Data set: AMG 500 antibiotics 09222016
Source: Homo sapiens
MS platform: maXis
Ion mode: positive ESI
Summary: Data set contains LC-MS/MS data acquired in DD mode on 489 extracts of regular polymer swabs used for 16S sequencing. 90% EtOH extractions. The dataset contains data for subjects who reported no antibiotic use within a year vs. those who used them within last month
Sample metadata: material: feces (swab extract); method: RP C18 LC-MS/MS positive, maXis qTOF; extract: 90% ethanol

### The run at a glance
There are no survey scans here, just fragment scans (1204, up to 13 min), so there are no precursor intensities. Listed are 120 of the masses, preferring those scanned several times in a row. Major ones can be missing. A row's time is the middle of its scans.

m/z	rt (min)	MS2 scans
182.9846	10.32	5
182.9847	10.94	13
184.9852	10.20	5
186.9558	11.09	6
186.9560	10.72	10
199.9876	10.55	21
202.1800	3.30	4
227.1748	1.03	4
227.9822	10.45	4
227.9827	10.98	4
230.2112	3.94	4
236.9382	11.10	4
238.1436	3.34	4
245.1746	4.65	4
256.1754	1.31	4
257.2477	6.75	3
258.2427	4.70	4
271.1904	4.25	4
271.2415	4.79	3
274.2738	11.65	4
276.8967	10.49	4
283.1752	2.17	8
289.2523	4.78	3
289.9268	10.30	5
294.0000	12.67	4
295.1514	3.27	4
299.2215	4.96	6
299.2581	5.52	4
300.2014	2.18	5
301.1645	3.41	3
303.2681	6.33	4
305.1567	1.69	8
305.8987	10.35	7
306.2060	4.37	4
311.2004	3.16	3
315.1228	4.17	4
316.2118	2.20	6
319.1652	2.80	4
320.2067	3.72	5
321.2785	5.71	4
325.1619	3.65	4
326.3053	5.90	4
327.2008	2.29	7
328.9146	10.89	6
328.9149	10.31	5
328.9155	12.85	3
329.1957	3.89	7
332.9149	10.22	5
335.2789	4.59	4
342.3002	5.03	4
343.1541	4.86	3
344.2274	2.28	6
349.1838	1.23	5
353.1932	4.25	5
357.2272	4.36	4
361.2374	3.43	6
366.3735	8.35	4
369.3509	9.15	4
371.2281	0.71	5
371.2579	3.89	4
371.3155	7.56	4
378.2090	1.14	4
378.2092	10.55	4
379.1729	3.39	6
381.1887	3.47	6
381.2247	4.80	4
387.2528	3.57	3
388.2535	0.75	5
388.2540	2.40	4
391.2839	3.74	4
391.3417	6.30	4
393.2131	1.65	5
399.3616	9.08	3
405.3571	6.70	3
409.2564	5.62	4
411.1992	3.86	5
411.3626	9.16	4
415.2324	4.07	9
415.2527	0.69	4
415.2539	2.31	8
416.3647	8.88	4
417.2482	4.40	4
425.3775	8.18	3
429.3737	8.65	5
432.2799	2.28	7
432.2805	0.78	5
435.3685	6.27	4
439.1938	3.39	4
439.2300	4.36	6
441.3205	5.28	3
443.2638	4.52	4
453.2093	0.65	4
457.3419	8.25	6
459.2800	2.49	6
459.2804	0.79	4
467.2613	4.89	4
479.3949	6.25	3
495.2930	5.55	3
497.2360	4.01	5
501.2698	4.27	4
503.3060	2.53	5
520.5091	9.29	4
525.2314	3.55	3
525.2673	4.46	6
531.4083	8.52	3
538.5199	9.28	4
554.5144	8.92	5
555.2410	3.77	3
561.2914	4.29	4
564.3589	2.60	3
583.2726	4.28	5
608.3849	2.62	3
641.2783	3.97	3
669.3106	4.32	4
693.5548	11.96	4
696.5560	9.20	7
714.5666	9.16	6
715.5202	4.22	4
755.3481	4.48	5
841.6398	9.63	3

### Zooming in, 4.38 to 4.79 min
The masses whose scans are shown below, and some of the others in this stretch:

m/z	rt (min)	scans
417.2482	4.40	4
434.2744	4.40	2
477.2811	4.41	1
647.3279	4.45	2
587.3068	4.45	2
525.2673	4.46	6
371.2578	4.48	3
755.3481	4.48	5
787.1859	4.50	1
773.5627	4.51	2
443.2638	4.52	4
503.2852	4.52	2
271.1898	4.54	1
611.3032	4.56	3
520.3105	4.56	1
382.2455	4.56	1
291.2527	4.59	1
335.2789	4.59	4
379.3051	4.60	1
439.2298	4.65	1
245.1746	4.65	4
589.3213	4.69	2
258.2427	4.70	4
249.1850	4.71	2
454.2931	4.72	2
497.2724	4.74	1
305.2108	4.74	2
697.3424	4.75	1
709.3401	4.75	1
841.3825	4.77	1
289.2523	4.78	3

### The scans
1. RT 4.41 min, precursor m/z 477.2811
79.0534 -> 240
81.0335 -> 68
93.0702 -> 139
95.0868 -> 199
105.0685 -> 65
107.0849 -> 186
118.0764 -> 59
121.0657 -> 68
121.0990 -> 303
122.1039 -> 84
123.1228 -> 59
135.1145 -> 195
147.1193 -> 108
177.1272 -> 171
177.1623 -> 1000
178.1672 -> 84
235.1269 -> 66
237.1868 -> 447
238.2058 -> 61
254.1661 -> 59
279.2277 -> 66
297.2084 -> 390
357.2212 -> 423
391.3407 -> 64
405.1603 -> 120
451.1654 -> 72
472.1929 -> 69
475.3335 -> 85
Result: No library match. No formula scored well. Small ions: 107.0849 C8H11+, 81.0335 C5H5O+, 79.0534 C6H7+.

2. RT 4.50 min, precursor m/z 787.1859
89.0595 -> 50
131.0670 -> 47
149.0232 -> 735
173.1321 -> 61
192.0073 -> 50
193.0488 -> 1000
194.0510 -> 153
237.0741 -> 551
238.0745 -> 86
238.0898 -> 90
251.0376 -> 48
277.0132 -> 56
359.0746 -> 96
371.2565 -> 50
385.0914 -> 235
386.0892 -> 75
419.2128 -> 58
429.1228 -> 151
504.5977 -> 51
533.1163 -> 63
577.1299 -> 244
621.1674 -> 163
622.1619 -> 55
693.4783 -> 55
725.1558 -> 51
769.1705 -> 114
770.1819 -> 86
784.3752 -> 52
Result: Ion C40H35O17+, likely [M+H]+ of C40H34O17; structure open. Estimated probability 0.90. Likely class: Carboxylic acids and derivatives.
Possible structures for C40H34O17 [M+H]+ (probability): O=C(O)c1ccc(C(=O)OCCOC(=O)c2ccc(C(=O)OCCOC(=O)c3ccc(C(=O)OCCOC(=O)c4ccc(C(=O)OCCO)cc4)cc3)cc2)cc1, p=0.21; not listed, p=0.79
Peak assignments: 769.1705 = C40H33O16+; 577.1299 = C30H25O12+; 359.0746 = C18H15O8+; 251.0376 = C8H11O9+; 237.0741 = C12H13O5+; 193.0488 = C10H9O4+; 173.1321 = C13H17+; 149.0232 = C8H5O3+; 89.0595 = C4H9O2+

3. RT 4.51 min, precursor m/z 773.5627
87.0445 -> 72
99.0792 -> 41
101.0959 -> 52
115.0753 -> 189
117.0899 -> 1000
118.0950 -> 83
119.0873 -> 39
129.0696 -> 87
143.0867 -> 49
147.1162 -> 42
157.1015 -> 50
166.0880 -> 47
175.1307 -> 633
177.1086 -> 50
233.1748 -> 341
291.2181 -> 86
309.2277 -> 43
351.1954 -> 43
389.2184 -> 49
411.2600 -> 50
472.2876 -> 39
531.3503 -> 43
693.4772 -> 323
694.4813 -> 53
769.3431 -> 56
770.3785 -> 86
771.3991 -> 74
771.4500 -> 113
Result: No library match. No formula scored well. Small ions: 129.0696 C10H9+, 115.0753 C6H11O2+, 101.0959 C6H13O+.

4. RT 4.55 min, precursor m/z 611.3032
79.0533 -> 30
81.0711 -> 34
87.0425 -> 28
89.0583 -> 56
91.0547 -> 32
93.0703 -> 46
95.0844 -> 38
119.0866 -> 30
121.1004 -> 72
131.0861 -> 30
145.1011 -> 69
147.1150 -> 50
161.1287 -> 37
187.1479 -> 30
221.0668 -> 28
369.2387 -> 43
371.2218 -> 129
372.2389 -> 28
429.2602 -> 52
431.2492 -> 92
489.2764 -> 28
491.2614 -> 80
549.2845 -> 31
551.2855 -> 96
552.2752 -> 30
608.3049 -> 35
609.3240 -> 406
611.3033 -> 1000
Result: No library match. No formula scored well. Small ions: 121.1004 C9H13+, 95.0844 C7H11+, 79.0533 C6H7+.

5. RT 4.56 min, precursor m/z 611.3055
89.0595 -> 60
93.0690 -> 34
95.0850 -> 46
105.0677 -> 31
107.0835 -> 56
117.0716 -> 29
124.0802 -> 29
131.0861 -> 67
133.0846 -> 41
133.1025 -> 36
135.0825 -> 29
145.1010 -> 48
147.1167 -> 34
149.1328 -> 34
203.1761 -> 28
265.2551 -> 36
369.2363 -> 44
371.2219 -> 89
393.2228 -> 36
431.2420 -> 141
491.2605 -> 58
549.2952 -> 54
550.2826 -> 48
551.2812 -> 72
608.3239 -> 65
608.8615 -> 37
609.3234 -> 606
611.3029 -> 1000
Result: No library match. No formula scored well. Precursor loses C2H4O2 to 551.2812. Small ions: 145.1010 C11H13+, 95.0850 C7H11+, 93.0690 C7H9+, 89.0595 C4H9O2+.

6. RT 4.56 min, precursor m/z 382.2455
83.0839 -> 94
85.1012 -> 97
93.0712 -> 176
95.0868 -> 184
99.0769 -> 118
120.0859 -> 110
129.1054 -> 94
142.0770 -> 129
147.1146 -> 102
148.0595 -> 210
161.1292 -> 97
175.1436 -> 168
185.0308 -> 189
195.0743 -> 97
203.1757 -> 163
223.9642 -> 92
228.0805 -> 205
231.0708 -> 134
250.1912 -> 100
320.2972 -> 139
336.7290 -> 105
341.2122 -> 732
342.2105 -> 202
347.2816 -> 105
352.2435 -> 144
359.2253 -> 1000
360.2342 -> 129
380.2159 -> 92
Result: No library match. No formula scored well. Small ions: 85.1012 C6H13+.

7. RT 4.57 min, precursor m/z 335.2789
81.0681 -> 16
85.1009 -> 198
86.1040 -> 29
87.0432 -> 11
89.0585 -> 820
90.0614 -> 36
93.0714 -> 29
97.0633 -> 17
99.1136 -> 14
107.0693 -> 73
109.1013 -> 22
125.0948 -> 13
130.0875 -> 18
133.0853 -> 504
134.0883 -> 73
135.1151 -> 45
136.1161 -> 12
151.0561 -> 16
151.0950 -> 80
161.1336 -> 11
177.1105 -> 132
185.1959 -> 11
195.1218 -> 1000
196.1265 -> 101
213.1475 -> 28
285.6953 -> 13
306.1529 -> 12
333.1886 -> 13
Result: Tentatively 2-[2-[2-(2-decoxyethoxy)ethoxy]ethoxy]ethanol, CCCCCCCCCCOCCOCCOCCOCCO or a related isomer (C18H38O5, [M+H]+). Estimated probability 0.56. Likely class: Organooxygen compounds.
Peak assignments: 195.1218 = C8H19O5+; 151.0950 = C6H15O4+; 135.1151 = C10H15+; 107.0693 = C4H11O3+; 85.1009 = C6H13+

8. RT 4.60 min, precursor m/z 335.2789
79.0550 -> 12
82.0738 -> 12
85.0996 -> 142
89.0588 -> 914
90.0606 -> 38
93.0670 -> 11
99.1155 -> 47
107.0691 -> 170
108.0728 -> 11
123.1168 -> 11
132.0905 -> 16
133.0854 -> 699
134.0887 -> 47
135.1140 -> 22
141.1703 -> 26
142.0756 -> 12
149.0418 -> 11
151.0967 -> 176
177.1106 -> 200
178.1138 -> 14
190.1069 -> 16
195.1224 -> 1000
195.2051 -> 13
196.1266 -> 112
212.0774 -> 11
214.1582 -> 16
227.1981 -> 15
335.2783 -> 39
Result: Tentatively 2-[2-[2-(2-decoxyethoxy)ethoxy]ethoxy]ethanol, CCCCCCCCCCOCCOCCOCCOCCO or a related isomer (C18H38O5, [M+H]+). Estimated probability 0.56. Likely class: Organooxygen compounds.
Peak assignments: 335.2783 = C18H39O5+ (precursor); 195.1224 = C8H19O5+; 107.0691 = C4H11O3+; 99.1155 = C7H15+

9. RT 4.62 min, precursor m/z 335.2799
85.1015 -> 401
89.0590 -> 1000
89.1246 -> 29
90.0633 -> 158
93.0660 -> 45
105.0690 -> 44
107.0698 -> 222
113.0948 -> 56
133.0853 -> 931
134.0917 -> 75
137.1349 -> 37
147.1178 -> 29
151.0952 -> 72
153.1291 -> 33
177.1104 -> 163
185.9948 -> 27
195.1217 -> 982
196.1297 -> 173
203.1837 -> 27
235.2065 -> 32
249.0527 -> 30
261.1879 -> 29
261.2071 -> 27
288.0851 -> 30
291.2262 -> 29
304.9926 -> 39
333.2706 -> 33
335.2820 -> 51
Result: Tentatively 2-[2-[2-(2-decoxyethoxy)ethoxy]ethoxy]ethanol, CCCCCCCCCCOCCOCCOCCOCCO or a related isomer (C18H38O5, [M+H]+). Estimated probability 0.55. Likely class: Organooxygen compounds.
Peak assignments: 195.1217 = C8H19O5+; 151.0952 = C6H15O4+; 113.0948 = C7H13O+; 107.0698 = C4H11O3+; 105.0690 = C8H9+; 85.1015 = C6H13+

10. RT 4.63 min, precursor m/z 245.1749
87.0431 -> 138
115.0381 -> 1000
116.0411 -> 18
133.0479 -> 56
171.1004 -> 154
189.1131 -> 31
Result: Ion C13H25O4+, likely [M+H]+ of C13H24O4; structure open. Estimated probability 0.99. Likely class: Fatty Acyls.
Possible structures for C13H24O4 [M+H]+ (probability): dibutyl pentanedioate, CCCCOC(=O)CCCC(=O)OCCCC, p=0.11; bis(2-methylpropyl) pentanedioate, CC(C)COC(=O)CCCC(=O)OCC(C)C, p=0.09; dibutyl 2-methylbutanedioate, CCCCOC(=O)CC(C)C(=O)OCCCC, p=0.06; not listed, p=0.74
Peak assignments: 171.1004 = C9H15O3+; 133.0479 = C5H9O4+; 115.0381 = C5H7O3+; 87.0431 = C4H7O2+

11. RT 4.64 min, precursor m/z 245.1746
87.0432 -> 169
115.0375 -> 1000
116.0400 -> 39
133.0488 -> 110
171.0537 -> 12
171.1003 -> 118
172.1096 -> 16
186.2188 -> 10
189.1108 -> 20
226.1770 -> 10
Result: Ion C13H25O4+, likely [M+H]+ of C13H24O4; structure open. Estimated probability 0.75. Likely class: Fatty Acyls. A better scan would help confirm this.
Peak assignments: 171.1003 = C9H15O3+; 133.0488 = C5H9O4+; 115.0375 = C5H7O3+; 87.0432 = C4H7O2+

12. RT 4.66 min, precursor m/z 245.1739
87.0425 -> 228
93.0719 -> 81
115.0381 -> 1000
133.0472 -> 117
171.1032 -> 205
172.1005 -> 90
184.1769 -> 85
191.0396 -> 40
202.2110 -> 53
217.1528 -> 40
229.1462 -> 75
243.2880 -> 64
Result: Tentative composition C13H25O4+. A better scan would help confirm this. Estimated probability 0.65.
Peak assignments: 115.0381 = C5H7O3+

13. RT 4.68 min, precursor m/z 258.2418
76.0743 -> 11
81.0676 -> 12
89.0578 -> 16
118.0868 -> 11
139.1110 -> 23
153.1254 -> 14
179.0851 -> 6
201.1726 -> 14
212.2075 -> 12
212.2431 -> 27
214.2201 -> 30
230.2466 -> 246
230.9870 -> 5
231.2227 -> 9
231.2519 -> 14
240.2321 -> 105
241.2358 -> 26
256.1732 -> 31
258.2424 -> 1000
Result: Ion C15H32NO2+, likely [M+H]+ of C15H31NO2; structure open. A better scan would help confirm this. Estimated probability 0.90.
Possible structures for C15H31NO2 [M+H]+ (probability): Lauric isopropanolamide, CCCCCCCCCCCC(=O)NCC(C)O, p=0.20; not listed, p=0.80
Peak assignments: 258.2424 = C15H32NO2+ (precursor); 230.2466 = C14H32NO+; 139.1110 = C9H15O+; 76.0743 = C3H10NO+

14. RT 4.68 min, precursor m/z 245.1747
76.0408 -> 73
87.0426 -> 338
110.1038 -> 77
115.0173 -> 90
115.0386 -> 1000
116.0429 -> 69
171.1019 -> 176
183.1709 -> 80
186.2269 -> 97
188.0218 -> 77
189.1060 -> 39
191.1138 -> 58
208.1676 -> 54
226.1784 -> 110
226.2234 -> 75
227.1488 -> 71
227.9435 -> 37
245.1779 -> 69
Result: Ion C13H25O4+, likely [M+H]+ of C13H24O4; structure open. Estimated probability 0.75. Likely class: Fatty Acyls. A better scan would help confirm this.
Peak assignments: 115.0386 = C5H7O3+; 87.0426 = C4H7O2+

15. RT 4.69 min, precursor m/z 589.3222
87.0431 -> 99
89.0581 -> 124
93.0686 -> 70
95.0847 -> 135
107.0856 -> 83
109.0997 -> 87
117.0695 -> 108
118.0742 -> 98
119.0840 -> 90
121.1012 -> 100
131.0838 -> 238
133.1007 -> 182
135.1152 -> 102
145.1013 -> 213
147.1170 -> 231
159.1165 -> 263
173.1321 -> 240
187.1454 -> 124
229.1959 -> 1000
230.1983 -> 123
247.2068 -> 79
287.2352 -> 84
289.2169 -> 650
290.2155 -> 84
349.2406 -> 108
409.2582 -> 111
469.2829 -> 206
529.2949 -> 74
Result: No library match. No formula scored well. Precursor loses C6H12O6 to 409.2582. Small ions: 173.1321 C13H17+, 159.1165 C12H15+, 133.1007 C10H13+, 117.0695 C9H9+, 107.0856 C8H11+, 95.0847 C7H11+, 93.0686 C7H9+, 87.0431 C4H7O2+.

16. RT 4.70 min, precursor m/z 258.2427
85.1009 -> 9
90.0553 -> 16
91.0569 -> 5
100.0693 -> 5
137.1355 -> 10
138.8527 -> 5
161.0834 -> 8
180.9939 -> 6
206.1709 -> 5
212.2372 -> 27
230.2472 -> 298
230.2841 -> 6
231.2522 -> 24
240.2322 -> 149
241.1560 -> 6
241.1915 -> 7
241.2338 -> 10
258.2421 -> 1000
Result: Ion C15H32NO2+, likely [M+H]+ of C15H31NO2; structure open. A better scan would help confirm this. Estimated probability 0.91.
Possible structures for C15H31NO2 [M+H]+ (probability): Lauric isopropanolamide, CCCCCCCCCCCC(=O)NCC(C)O, p=0.20; not listed, p=0.80
Peak assignments: 258.2421 = C15H32NO2+ (precursor); 230.2472 = C14H32NO+; 90.0553 = C3H8NO2+

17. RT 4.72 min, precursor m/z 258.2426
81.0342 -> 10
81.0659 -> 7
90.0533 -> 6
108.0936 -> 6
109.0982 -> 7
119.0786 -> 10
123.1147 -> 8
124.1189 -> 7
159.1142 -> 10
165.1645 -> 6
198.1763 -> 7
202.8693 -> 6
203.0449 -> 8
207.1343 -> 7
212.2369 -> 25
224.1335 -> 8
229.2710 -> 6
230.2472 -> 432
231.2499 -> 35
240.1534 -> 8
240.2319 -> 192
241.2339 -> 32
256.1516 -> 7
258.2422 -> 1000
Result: Ion C15H32NO2+, likely [M+H]+ of C15H31NO2; structure open. A better scan would help confirm this. Estimated probability 0.91.
Possible structures for C15H31NO2 [M+H]+ (probability): Lauric isopropanolamide, CCCCCCCCCCCC(=O)NCC(C)O, p=0.20; not listed, p=0.80
Peak assignments: 258.2422 = C15H32NO2+ (precursor); 230.2472 = C14H32NO+; 212.2369 = C14H30N+

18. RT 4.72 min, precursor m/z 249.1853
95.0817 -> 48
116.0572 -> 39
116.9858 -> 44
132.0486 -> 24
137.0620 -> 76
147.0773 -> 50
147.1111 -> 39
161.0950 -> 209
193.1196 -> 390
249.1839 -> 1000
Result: Composition C16H25O2+; not identified further. A better scan would help confirm this.

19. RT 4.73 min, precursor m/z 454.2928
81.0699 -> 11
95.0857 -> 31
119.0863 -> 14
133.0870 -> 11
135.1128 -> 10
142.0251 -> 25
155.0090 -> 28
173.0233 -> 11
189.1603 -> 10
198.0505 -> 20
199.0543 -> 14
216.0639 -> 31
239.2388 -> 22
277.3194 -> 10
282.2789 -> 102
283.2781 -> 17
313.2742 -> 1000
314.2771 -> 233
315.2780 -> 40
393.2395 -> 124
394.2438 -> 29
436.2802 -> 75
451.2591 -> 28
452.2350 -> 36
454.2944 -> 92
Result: Composition C21H45NO7P+; not identified further.

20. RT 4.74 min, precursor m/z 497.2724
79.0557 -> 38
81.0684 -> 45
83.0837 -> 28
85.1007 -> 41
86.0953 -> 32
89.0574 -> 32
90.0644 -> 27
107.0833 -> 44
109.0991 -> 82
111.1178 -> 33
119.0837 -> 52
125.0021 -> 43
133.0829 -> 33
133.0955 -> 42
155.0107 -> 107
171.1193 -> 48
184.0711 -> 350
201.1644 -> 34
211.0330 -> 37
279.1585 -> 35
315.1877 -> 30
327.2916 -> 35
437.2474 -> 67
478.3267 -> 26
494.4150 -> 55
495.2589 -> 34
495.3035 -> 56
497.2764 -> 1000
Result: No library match. No formula scored well. Small ions: 86.0953 C5H12N+, 85.1007 C6H13+.

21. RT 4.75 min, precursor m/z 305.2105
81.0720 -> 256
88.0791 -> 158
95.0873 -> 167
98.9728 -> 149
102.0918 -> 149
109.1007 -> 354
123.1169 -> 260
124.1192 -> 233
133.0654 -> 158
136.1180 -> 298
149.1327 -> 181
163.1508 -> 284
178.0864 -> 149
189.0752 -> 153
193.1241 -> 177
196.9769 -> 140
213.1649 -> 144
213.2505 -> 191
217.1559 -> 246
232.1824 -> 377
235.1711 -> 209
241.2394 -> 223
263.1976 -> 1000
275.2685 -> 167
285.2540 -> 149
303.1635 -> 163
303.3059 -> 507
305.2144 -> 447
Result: Tentative composition C19H29O3+. Some main peaks are unassigned, so the spectrum may be mixed.

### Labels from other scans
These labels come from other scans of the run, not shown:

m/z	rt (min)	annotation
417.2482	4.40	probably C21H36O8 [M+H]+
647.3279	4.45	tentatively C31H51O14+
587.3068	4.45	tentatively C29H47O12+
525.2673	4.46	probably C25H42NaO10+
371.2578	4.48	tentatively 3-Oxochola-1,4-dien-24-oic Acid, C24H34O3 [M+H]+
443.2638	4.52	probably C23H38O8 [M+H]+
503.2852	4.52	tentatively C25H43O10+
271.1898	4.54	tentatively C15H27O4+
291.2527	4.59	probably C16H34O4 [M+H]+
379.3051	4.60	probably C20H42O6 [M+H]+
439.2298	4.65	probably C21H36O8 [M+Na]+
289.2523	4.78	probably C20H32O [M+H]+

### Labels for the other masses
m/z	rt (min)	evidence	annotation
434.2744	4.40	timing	probably [M+NH4]+ of the molecule that gives 417.2482 (C21H36O8)
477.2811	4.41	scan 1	unknown
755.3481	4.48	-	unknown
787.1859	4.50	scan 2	probably C40H34O17 [M+H]+
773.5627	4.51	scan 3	unknown
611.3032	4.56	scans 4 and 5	unknown
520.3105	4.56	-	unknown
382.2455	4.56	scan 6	unknown
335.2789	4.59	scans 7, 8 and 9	tentatively 2-[2-[2-(2-decoxyethoxy)ethoxy]ethoxy]ethanol or an isomer, C18H38O5 [M+H]+, usually a lab contaminant
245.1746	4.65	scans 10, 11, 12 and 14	probably C13H24O4 [M+H]+
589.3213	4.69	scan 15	unknown
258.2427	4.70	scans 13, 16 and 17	probably C15H31NO2 [M+H]+
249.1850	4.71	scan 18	probably C16H25O2+
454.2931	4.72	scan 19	probably C21H45NO7P+
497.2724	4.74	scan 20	unknown
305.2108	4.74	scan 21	tentatively C19H29O3+ (the spectrum may be mixed)
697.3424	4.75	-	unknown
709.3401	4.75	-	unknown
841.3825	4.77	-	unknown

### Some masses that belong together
- At 4.40 min, 2 masses probably come from one molecule, C21H36O8: 417.2482 [M+H]+ and 434.2744 [M+NH4]+.